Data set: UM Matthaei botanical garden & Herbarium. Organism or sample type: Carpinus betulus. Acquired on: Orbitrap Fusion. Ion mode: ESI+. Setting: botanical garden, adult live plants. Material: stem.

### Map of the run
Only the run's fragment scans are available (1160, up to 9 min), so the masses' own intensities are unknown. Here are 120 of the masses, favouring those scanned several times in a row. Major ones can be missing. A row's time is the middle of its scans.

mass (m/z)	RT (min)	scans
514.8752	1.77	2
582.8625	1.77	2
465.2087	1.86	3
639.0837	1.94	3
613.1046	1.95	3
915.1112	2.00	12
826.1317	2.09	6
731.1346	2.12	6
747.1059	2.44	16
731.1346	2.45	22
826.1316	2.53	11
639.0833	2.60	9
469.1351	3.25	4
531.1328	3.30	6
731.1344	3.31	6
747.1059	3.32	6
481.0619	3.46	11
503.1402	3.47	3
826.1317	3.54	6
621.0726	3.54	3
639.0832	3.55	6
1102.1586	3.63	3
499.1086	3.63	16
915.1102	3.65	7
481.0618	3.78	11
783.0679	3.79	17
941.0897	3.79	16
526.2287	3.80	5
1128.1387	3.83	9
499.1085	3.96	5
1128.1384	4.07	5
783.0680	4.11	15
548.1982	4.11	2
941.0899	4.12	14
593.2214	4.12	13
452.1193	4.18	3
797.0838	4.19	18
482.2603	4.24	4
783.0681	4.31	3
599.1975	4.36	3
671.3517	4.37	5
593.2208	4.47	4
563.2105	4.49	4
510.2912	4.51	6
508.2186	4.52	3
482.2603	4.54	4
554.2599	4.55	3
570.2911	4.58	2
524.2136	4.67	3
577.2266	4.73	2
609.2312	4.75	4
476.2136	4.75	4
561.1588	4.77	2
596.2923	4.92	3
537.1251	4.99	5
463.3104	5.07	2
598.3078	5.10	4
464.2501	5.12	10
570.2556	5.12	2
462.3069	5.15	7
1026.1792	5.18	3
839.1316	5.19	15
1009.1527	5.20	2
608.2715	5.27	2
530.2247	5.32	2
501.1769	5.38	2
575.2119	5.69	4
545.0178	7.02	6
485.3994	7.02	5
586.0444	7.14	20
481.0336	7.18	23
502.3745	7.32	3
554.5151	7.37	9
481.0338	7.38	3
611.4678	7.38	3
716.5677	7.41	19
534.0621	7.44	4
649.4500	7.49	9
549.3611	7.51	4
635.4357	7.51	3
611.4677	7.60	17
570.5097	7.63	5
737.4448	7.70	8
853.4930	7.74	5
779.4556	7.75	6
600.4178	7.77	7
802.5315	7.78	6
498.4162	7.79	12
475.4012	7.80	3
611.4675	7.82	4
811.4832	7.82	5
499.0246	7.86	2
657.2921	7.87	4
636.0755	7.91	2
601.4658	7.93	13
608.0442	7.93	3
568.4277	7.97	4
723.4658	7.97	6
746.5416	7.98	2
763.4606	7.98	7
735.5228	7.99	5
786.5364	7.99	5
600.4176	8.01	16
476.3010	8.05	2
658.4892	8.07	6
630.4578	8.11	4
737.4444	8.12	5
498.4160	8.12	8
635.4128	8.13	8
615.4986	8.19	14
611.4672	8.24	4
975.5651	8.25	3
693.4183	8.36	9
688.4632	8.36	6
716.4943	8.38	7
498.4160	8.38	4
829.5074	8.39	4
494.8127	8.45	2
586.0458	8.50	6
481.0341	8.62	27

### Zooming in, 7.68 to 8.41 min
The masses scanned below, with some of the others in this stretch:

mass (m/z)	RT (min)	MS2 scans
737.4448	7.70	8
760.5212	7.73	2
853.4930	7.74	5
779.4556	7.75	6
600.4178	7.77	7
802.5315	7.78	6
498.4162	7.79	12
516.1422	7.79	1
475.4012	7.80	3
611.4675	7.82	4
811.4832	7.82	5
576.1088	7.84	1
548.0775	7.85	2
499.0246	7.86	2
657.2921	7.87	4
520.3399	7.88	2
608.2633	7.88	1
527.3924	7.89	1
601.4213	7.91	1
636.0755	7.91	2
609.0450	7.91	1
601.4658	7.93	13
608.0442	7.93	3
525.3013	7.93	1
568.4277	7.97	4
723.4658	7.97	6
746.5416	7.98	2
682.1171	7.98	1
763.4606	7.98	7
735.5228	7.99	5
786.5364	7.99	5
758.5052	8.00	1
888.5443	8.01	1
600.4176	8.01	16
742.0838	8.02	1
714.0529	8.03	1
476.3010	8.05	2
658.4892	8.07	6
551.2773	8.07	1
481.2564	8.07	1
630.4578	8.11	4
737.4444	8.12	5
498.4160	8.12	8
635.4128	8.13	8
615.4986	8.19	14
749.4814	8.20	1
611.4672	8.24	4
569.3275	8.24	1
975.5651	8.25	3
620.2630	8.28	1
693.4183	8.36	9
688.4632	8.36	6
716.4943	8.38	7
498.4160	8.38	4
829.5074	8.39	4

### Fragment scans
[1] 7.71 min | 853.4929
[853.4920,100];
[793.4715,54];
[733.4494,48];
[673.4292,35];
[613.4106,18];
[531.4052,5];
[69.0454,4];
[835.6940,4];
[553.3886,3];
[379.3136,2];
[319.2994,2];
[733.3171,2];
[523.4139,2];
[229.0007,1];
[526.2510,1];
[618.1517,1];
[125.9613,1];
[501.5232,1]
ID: Precursor loses C2H4O2 to 793.4715, C6H12O6 to 673.4292. Fragments with one fitting formula: 69.0454 C3H5N2+. No formula scored well. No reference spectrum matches.

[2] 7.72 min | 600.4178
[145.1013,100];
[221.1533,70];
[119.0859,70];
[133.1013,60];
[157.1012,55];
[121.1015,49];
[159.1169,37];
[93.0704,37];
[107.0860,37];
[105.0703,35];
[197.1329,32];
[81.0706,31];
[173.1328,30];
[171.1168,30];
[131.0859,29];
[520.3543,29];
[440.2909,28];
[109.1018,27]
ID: Fragments with one fitting formula: 173.1328 C13H17+, 171.1168 C13H15+, 159.1169 C12H15+, 157.1012 C12H13+, 145.1013 C11H13+, 133.1013 C10H13+, 131.0859 C10H11+, 121.1015 C9H13+, 119.0859 C9H11+, 109.1018 C8H13+, 107.0860 C8H11+, 105.0703 C8H9+, 93.0704 C7H9+, 81.0706 C6H9+. Ranked ion formulas (unconfirmed): C36H59NO4P+ 0.23. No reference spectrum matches.

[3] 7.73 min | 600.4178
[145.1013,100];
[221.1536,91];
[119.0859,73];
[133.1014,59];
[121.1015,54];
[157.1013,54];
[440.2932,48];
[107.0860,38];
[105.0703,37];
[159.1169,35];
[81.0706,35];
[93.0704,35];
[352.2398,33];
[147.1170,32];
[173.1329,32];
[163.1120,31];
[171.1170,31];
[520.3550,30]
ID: Fragments with one fitting formula: 173.1329 C13H17+, 171.1170 C13H15+, 163.1120 C11H15O+, 159.1169 C12H15+, 157.1013 C12H13+, 147.1170 C11H15+, 145.1013 C11H13+, 133.1014 C10H13+, 121.1015 C9H13+, 119.0859 C9H11+, 107.0860 C8H11+, 105.0703 C8H9+, 93.0704 C7H9+, 81.0706 C6H9+. Ranked ion formulas (unconfirmed): C36H59NO4P+ 0.23. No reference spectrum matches.

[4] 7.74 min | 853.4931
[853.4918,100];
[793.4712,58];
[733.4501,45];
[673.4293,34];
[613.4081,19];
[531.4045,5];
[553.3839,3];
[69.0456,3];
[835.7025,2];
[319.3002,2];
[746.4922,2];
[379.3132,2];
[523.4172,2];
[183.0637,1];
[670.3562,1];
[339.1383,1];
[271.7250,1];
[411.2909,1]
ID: Precursor loses C2H4O2 to 793.4712, C6H12O6 to 673.4293. No formula scored well. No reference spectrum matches.

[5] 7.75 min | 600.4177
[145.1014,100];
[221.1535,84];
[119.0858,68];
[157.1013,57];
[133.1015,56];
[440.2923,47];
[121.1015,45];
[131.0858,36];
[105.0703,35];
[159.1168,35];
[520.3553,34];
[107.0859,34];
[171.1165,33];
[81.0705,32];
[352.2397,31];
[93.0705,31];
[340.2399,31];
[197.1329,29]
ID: Fragments with one fitting formula: 171.1165 C13H15+, 159.1168 C12H15+, 157.1013 C12H13+, 145.1014 C11H13+, 133.1015 C10H13+, 131.0858 C10H11+, 121.1015 C9H13+, 119.0858 C9H11+, 107.0859 C8H11+, 105.0703 C8H9+, 93.0705 C7H9+, 81.0705 C6H9+. Ranked ion formulas (unconfirmed): C36H59NO4P+ 0.21. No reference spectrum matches.

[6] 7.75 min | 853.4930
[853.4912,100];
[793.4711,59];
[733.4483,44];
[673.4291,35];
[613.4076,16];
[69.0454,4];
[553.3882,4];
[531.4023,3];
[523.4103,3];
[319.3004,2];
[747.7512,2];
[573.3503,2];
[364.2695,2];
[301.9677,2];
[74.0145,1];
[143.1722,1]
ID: Precursor loses C2H4O2 to 793.4711, C6H12O6 to 673.4291. Fragments with one fitting formula: 69.0454 C3H5N2+. No formula scored well. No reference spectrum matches.

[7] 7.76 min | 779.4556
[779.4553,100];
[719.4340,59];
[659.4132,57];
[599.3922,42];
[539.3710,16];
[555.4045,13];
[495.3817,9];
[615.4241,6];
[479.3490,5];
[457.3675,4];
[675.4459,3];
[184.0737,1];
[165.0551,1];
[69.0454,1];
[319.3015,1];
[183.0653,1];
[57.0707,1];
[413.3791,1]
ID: C40H68NaO13+; most likely C40H68O13 as [M+Na]+. No structure assigned.
Annotated peaks: 479.3490: C30H48NaO3+ | 539.3710: C32H52NaO5+ | 599.3922: C34H56NaO7+ | 719.4340: C38H64NaO11+ | 779.4553: C40H68NaO13+ precursor

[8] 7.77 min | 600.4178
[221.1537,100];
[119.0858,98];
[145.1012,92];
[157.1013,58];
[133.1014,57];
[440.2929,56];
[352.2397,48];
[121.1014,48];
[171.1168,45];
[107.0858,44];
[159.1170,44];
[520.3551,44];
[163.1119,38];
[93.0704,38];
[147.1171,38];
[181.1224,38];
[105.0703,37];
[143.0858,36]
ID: Fragments with one fitting formula: 171.1168 C13H15+, 163.1119 C11H15O+, 159.1170 C12H15+, 157.1013 C12H13+, 147.1171 C11H15+, 145.1012 C11H13+, 143.0858 C11H11+, 133.1014 C10H13+, 121.1014 C9H13+, 119.0858 C9H11+, 107.0858 C8H11+, 105.0703 C8H9+, 93.0704 C7H9+. Ranked ion formulas (unconfirmed): C36H59NO4P+ 0.22. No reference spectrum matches.

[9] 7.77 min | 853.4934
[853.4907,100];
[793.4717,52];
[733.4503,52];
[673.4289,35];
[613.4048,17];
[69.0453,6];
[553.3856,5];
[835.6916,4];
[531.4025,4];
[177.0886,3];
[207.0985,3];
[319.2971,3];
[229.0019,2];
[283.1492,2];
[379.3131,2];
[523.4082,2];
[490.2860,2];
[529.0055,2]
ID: Precursor loses C2H4O2 to 793.4717, C6H12O6 to 673.4289. Fragments with one fitting formula: 69.0453 C3H5N2+. No formula scored well. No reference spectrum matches.

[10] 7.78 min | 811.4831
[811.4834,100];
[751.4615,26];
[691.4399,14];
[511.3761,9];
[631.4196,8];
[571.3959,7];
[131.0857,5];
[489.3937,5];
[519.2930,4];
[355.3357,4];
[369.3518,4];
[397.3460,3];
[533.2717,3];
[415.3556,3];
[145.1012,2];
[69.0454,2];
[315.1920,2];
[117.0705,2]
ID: Precursor loses C2H4O2 to 751.4615, C6H12O6 to 631.4196. Fragments with one fitting formula: 145.1012 C11H13+, 131.0857 C10H11+, 117.0705 C9H9+, 69.0454 C3H5N2+. No formula scored well. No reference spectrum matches.

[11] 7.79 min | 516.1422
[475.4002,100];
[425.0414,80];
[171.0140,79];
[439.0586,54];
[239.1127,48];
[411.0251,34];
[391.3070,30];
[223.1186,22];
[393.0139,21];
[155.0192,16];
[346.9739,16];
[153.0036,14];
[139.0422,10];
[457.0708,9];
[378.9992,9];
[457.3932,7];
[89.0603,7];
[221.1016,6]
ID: Fragments with one fitting formula: 89.0603 C4H9O2+. No formula scored well. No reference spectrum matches.

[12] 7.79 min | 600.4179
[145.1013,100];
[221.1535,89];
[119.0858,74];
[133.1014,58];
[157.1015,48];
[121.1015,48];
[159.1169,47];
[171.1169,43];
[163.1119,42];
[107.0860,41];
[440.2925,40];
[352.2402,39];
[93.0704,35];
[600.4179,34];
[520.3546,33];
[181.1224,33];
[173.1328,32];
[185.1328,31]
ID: Fragments with one fitting formula: 173.1328 C13H17+, 171.1169 C13H15+, 159.1169 C12H15+, 157.1015 C12H13+, 145.1013 C11H13+, 133.1014 C10H13+, 121.1015 C9H13+, 119.0858 C9H11+, 107.0860 C8H11+, 93.0704 C7H9+. Ranked ion formulas (unconfirmed): C36H59NO4P+ 0.23. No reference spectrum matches.

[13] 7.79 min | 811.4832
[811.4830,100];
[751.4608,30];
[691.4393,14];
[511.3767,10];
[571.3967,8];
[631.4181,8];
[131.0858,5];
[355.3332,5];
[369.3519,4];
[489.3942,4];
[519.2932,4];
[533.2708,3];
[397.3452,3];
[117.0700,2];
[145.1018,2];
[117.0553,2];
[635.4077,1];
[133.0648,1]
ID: Precursor loses C2H4O2 to 751.4608, C6H12O6 to 631.4181. Fragments with one fitting formula: 145.1018 C11H13+, 131.0858 C10H11+, 117.0700 C9H9+, 117.0553 C5H9O3+. No formula scored well. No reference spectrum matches.

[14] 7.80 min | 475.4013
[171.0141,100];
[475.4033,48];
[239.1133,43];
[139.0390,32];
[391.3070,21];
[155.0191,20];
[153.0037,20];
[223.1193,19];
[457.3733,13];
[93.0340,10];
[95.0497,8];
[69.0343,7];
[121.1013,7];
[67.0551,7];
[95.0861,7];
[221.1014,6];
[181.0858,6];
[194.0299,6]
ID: Fragments with one fitting formula: 139.0390 C7H7O3+, 121.1013 C9H13+, 95.0861 C7H11+, 95.0497 C6H7O+, 93.0340 C6H5O+, 69.0343 C4H5O+, 67.0551 C5H7+. No formula scored well. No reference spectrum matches.

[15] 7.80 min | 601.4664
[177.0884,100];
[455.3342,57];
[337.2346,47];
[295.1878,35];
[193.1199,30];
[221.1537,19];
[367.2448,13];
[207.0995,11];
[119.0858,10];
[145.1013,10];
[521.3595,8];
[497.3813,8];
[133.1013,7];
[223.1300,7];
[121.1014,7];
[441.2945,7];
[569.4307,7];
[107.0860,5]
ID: Fragments with one fitting formula: 145.1013 C11H13+, 133.1013 C10H13+, 121.1014 C9H13+, 119.0858 C9H11+, 107.0860 C8H11+. No formula scored well. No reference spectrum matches.

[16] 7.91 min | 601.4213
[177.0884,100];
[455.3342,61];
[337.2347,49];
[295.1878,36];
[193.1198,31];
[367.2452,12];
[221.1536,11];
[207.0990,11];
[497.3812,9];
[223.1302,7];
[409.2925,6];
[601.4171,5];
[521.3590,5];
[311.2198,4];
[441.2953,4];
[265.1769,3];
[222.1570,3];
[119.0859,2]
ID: Ion formula probably C40H57O4+. A better scan would help confirm this.

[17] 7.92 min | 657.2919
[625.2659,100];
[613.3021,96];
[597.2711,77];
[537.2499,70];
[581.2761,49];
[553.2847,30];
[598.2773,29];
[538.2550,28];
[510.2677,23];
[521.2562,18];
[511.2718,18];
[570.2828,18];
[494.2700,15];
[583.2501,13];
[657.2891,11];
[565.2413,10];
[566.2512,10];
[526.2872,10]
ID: C36H41N4O8+; most likely C36H40N4O8 as [M+H]+. No structure assigned. Class: Tetrapyrroles and derivatives.
Annotated peaks: 494.2700: C33H36NO3+ | 553.2847: C35H39NO5+• | 566.2512: C30H36N3O8+ | 581.2761: C34H37N4O5+ | 597.2711: C34H37N4O6+ | 613.3021: C35H41N4O6+ | 625.2659: C35H37N4O7+ | 657.2891: C36H41N4O8+ precursor

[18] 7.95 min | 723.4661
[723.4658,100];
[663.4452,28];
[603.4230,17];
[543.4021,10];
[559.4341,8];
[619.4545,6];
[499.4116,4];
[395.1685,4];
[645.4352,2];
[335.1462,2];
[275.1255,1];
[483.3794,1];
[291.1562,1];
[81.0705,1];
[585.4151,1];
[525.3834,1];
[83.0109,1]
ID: C38H68NaO11+; most likely C38H68O11 as [M+Na]+. No structure assigned.
Annotated peaks: 275.1255: C14H20NaO4+ | 335.1462: C16H24NaO6+ | 483.3794: C30H52NaO3+ | 499.4116: C31H56NaO3+ | 543.4021: C32H56NaO5+ | 663.4452: C36H64NaO9+ | 723.4658: C38H68NaO11+ precursor

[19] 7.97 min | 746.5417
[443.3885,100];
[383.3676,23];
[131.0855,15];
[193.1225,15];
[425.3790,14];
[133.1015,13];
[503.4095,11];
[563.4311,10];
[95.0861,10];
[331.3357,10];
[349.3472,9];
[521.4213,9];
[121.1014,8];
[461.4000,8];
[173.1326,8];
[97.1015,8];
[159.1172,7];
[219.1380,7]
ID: Fragments with one fitting formula: 173.1326 C13H17+, 159.1172 C12H15+, 133.1015 C10H13+, 131.0855 C10H11+, 121.1014 C9H13+, 97.1015 C7H13+, 95.0861 C7H11+. No formula scored well. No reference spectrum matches.

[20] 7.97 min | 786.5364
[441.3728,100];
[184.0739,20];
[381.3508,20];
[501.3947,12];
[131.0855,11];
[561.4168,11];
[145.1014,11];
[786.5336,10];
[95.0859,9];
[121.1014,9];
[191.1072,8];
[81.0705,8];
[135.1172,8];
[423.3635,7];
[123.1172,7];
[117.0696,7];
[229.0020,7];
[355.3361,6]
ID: C42H76NO12+; most likely C42H72O12 as [M+NH4]+. No structure assigned.
Annotated peaks: 81.0705: C6H9+ | 95.0859: C7H11+ | 117.0696: C9H9+ | 121.1014: C9H13+ | 123.1172: C9H15+ | 131.0855: C10H11+ | 135.1172: C10H15+ | 145.1014: C11H13+ | 191.1072: C12H15O2+ | 355.3361: C26H43+ | 381.3508: C28H45+ | 423.3635: C30H47O+ | 441.3728: C30H49O2+ | 501.3947: C32H53O4+ | 561.4168: C34H57O6+ | 786.5336: C42H76NO12+ precursor

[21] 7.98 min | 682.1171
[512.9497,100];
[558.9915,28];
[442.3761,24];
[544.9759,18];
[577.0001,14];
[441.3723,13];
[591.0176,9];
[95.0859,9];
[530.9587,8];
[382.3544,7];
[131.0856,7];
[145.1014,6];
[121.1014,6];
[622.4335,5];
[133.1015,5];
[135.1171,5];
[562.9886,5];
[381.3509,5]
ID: Fragments with one fitting formula: 145.1014 C11H13+, 133.1015 C10H13+, 131.0856 C10H11+, 121.1014 C9H13+, 95.0859 C7H11+. No formula scored well. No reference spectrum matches.

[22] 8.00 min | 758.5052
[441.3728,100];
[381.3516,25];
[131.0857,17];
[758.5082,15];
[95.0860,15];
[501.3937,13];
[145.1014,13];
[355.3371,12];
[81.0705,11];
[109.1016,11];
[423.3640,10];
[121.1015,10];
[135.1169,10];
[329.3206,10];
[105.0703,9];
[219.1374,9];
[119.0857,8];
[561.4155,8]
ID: Ranked ion formulas (unconfirmed): C40H72NO12+ 0.52. If C40H72NO12+: assigned product ions: 561.4155 C34H57O6+, 501.3937 C32H53O4+, 441.3728 C30H49O2+, 381.3516 C28H45+, 355.3371 C26H43+, 329.3206 C24H41+, 219.1374 C14H19O2+, 145.1014 C11H13+, 135.1169 C10H15+, 131.0857 C10H11+, 121.1015 C9H13+, 119.0857 C9H11+, 109.1016 C8H13+, 105.0703 C8H9+, 95.0860 C7H11+, 81.0705 C6H9+. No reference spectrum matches.

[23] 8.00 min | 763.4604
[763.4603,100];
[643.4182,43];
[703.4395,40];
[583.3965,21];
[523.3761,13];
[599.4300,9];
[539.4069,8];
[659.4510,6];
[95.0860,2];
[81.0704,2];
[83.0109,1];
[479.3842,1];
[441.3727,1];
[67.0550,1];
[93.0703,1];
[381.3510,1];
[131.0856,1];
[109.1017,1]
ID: Precursor loses C2H4O2 to 703.4395, C6H12O6 to 583.3965. No formula scored well. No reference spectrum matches.

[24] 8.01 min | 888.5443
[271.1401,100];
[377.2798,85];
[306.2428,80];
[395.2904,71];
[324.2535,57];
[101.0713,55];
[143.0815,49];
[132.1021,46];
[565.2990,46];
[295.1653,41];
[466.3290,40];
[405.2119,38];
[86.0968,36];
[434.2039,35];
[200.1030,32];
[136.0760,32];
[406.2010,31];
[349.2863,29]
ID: C45H74N7O11+; most likely C45H73N7O11 as [M+H]+. No structure assigned. Class: Peptidomimetics.
Annotated peaks: 86.0968: C5H12N+ | 101.0713: C4H9N2O+ | 132.1021: C6H14NO2+ | 136.0760: C8H10NO+ | 143.0815: C6H11N2O2+ | 200.1030: C8H14N3O3+ | 306.2428: C19H32NO2+ | 324.2535: C19H34NO3+ | 349.2863: C21H37N2O2+ | 377.2798: C22H37N2O3+

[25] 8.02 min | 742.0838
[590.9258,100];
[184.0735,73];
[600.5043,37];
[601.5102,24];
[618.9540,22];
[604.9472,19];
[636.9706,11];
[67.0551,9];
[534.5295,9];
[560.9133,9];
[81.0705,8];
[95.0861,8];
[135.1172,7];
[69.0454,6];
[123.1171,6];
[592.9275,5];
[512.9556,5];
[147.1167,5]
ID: Fragments with one fitting formula: 147.1167 C11H15+, 135.1172 C10H15+, 123.1171 C9H15+, 95.0861 C7H11+, 81.0705 C6H9+, 69.0454 C3H5N2+, 67.0551 C5H7+. No formula scored well. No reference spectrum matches.

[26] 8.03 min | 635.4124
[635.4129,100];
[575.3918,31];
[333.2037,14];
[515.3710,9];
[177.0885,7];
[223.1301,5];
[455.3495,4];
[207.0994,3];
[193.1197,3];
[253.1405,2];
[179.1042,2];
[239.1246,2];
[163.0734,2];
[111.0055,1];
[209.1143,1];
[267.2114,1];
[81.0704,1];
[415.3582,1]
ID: C34H60NaO9+; most likely C34H60O9 as [M+Na]+. No structure assigned.
Annotated peaks: 163.0734: C8H12NaO2+ | 177.0885: C9H14NaO2+ | 179.1042: C9H16NaO2+ | 193.1197: C10H18NaO2+ | 207.0994: C10H16NaO3+ | 223.1301: C11H20NaO3+ | 239.1246: C11H20NaO4+ | 253.1405: C12H22NaO4+ | 333.2037: C18H30NaO4+ | 455.3495: C28H48NaO3+ | 575.3918: C32H56NaO7+ | 635.4129: C34H60NaO9+ precursor

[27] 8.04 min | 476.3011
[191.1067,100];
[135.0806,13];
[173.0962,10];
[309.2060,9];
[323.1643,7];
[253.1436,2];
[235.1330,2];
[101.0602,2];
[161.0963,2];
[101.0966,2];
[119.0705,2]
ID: Likely CCCCOCCOCC(O)COc1ccc(C(C)(C)c2ccc(OCC3CO3)cc2)cc1 (C27H38O6, [M+NH4]+). Class: Benzene and substituted derivatives.
Annotated peaks: 135.0806: C9H11O+ | 173.0962: C12H13O+ | 191.1067: C12H15O2+ from *C(C)(C)c1ccc(OCC2CO2)cc1 | 309.2060: C18H29O4+ from *C(C)(C)c1ccc(OCC(O)COCCOCCCC)cc1
Possible structures for C27H38O6 [M+NH4]+ (probability): CCCCOCCOCC(O)COc1ccc(C(C)(C)c2ccc(OCC3CO3)cc2)cc1 (0.78) | something else (0.22)

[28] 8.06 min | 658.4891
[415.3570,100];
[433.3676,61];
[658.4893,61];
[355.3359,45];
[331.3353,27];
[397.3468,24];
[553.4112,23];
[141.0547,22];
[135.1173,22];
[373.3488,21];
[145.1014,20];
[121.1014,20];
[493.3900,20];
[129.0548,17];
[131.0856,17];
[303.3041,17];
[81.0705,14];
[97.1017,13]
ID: Fragments with one fitting formula: 145.1014 C11H13+, 141.0547 C7H9O3+, 135.1173 C10H15+, 131.0856 C10H11+, 129.0548 C6H9O3+, 121.1014 C9H13+, 97.1017 C7H13+, 81.0705 C6H9+. No formula scored well. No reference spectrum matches.

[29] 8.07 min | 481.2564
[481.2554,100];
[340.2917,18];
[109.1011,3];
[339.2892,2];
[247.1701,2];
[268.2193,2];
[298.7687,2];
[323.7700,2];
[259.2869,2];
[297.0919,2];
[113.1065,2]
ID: Comes out with scan 27, and together they fit one molecule, C27H38O6, as [M+NH4]+ there and [M+Na]+ here. The ion is then C27H38NaO6+.

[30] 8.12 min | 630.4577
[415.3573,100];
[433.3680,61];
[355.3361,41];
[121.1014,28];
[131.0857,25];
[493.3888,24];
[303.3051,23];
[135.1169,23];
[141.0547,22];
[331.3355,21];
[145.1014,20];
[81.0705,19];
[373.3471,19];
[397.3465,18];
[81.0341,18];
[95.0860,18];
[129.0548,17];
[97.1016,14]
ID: Elutes with scan 26, and together they fit one molecule, C34H60O9, as [M+Na]+ there and [M+NH4]+ here. That would make the ion C34H64NO9+.
Annotated peaks: 81.0341: C5H5O+ | 81.0705: C6H9+ | 95.0860: C7H11+ | 97.1016: C7H13+ | 121.1014: C9H13+ | 129.0548: C6H9O3+ | 131.0857: C10H11+ | 135.1169: C10H15+ | 141.0547: C7H9O3+ | 145.1014: C11H13+ | 303.3051: C22H39+ | 331.3355: C24H43+ | 373.3471: C26H45O+ | 433.3680: C28H49O3+ | 493.3888: C30H53O5+

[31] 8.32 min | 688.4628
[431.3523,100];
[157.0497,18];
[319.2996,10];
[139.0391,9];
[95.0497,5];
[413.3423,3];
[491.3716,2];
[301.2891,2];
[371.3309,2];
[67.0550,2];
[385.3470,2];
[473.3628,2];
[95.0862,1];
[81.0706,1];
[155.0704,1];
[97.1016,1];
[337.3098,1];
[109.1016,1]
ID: C36H66NO11+; most likely C36H62O11 as [M+NH4]+. No structure assigned.
Annotated peaks: 95.0497: C6H7O+ | 139.0391: C7H7O3+ | 157.0497: C7H9O4+ | 319.2996: C22H39O+ | 431.3523: C28H47O3+

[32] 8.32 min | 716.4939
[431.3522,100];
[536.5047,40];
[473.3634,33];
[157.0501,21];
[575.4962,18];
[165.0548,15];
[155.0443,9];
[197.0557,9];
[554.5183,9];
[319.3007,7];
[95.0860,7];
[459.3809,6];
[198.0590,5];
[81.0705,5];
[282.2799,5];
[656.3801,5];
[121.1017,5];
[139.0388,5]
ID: Fragments with one fitting formula: 121.1017 C9H13+, 95.0860 C7H11+, 81.0705 C6H9+. No formula scored well. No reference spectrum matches.

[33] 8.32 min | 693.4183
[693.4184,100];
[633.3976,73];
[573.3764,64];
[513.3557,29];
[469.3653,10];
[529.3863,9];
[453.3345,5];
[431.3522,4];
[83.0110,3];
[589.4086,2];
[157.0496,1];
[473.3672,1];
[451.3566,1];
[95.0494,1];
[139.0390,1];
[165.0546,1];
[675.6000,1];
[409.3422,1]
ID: Elutes with scan 31, and the two masses fit one molecule, C36H62O11, as [M+NH4]+ there and [M+Na]+ here. The ion is then C36H62NaO11+.
Annotated peaks: 453.3345: C28H46NaO3+ | 469.3653: C29H50NaO3+ | 513.3557: C30H50NaO5+ | 529.3863: C31H54NaO5+ | 633.3976: C34H58NaO9+ | 693.4184: C36H62NaO11+ precursor

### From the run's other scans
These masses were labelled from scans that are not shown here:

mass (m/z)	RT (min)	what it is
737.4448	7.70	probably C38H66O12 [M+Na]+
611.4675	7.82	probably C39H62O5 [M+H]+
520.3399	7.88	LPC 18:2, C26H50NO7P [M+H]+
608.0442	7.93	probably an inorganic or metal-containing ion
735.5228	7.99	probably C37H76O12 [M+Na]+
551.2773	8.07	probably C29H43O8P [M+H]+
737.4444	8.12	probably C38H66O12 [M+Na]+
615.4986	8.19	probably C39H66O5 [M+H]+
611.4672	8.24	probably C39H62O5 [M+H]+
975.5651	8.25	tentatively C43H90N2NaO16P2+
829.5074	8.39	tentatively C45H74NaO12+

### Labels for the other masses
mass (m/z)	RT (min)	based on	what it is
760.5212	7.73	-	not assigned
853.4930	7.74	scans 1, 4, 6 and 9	not assigned
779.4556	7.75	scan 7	probably C40H68O13 [M+Na]+
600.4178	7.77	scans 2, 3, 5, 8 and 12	not assigned
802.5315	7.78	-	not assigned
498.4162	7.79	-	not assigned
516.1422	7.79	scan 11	not assigned
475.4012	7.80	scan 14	not assigned
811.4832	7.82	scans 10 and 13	not assigned
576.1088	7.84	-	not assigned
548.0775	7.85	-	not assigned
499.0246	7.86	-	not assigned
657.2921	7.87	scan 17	probably C36H40N4O8 [M+H]+
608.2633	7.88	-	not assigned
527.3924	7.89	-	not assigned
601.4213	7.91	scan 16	tentatively C40H57O4+
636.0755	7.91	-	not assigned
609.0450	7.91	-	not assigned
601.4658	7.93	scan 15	not assigned
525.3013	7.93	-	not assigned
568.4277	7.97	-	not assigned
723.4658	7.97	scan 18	probably C38H68O11 [M+Na]+
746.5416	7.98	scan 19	not assigned
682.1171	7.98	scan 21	not assigned
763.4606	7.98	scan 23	not assigned
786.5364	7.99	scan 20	probably C42H72O12 [M+NH4]+
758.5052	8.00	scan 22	not assigned
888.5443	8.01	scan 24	probably C45H73N7O11 [M+H]+
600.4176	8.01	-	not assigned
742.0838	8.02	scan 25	not assigned
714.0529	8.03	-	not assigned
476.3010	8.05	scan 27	likely CCCCOCCOCC(O)COc1ccc(C(C)(C)c2ccc(OCC3CO3)cc2)cc1, C27H38O6 [M+NH4]+, usually a lab contaminant
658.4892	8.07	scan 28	not assigned
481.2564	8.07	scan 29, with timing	probably [M+Na]+ of the molecule that gives 476.3010 (C27H38O6), usually a lab contaminant
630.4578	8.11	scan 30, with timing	probably [M+NH4]+ of the molecule that gives 635.4128 (C34H60O9)
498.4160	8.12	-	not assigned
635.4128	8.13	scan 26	probably C34H60O9 [M+Na]+
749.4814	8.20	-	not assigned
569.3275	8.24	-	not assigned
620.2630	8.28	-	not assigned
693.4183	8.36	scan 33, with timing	probably [M+Na]+ of the molecule that gives 688.4632 (C36H62O11)
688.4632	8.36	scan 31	probably C36H62O11 [M+NH4]+
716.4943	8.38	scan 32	not assigned
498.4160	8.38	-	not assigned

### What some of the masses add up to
- At 8.05 min, 2 masses probably come from one molecule, likely CCCCOCCOCC(O)COc1ccc(C(C)(C)c2ccc(OCC3CO3)cc2)cc1 (C27H38O6), usually a lab contaminant: 476.3010 [M+NH4]+ and 481.2564 [M+Na]+.
- At 8.13 min, 2 masses probably come from one molecule, C34H60O9: 635.4128 [M+Na]+ and 630.4578 [M+NH4]+.
- At 8.36 min, 2 masses probably come from one molecule, C36H62O11: 688.4632 [M+NH4]+ and 693.4183 [M+Na]+.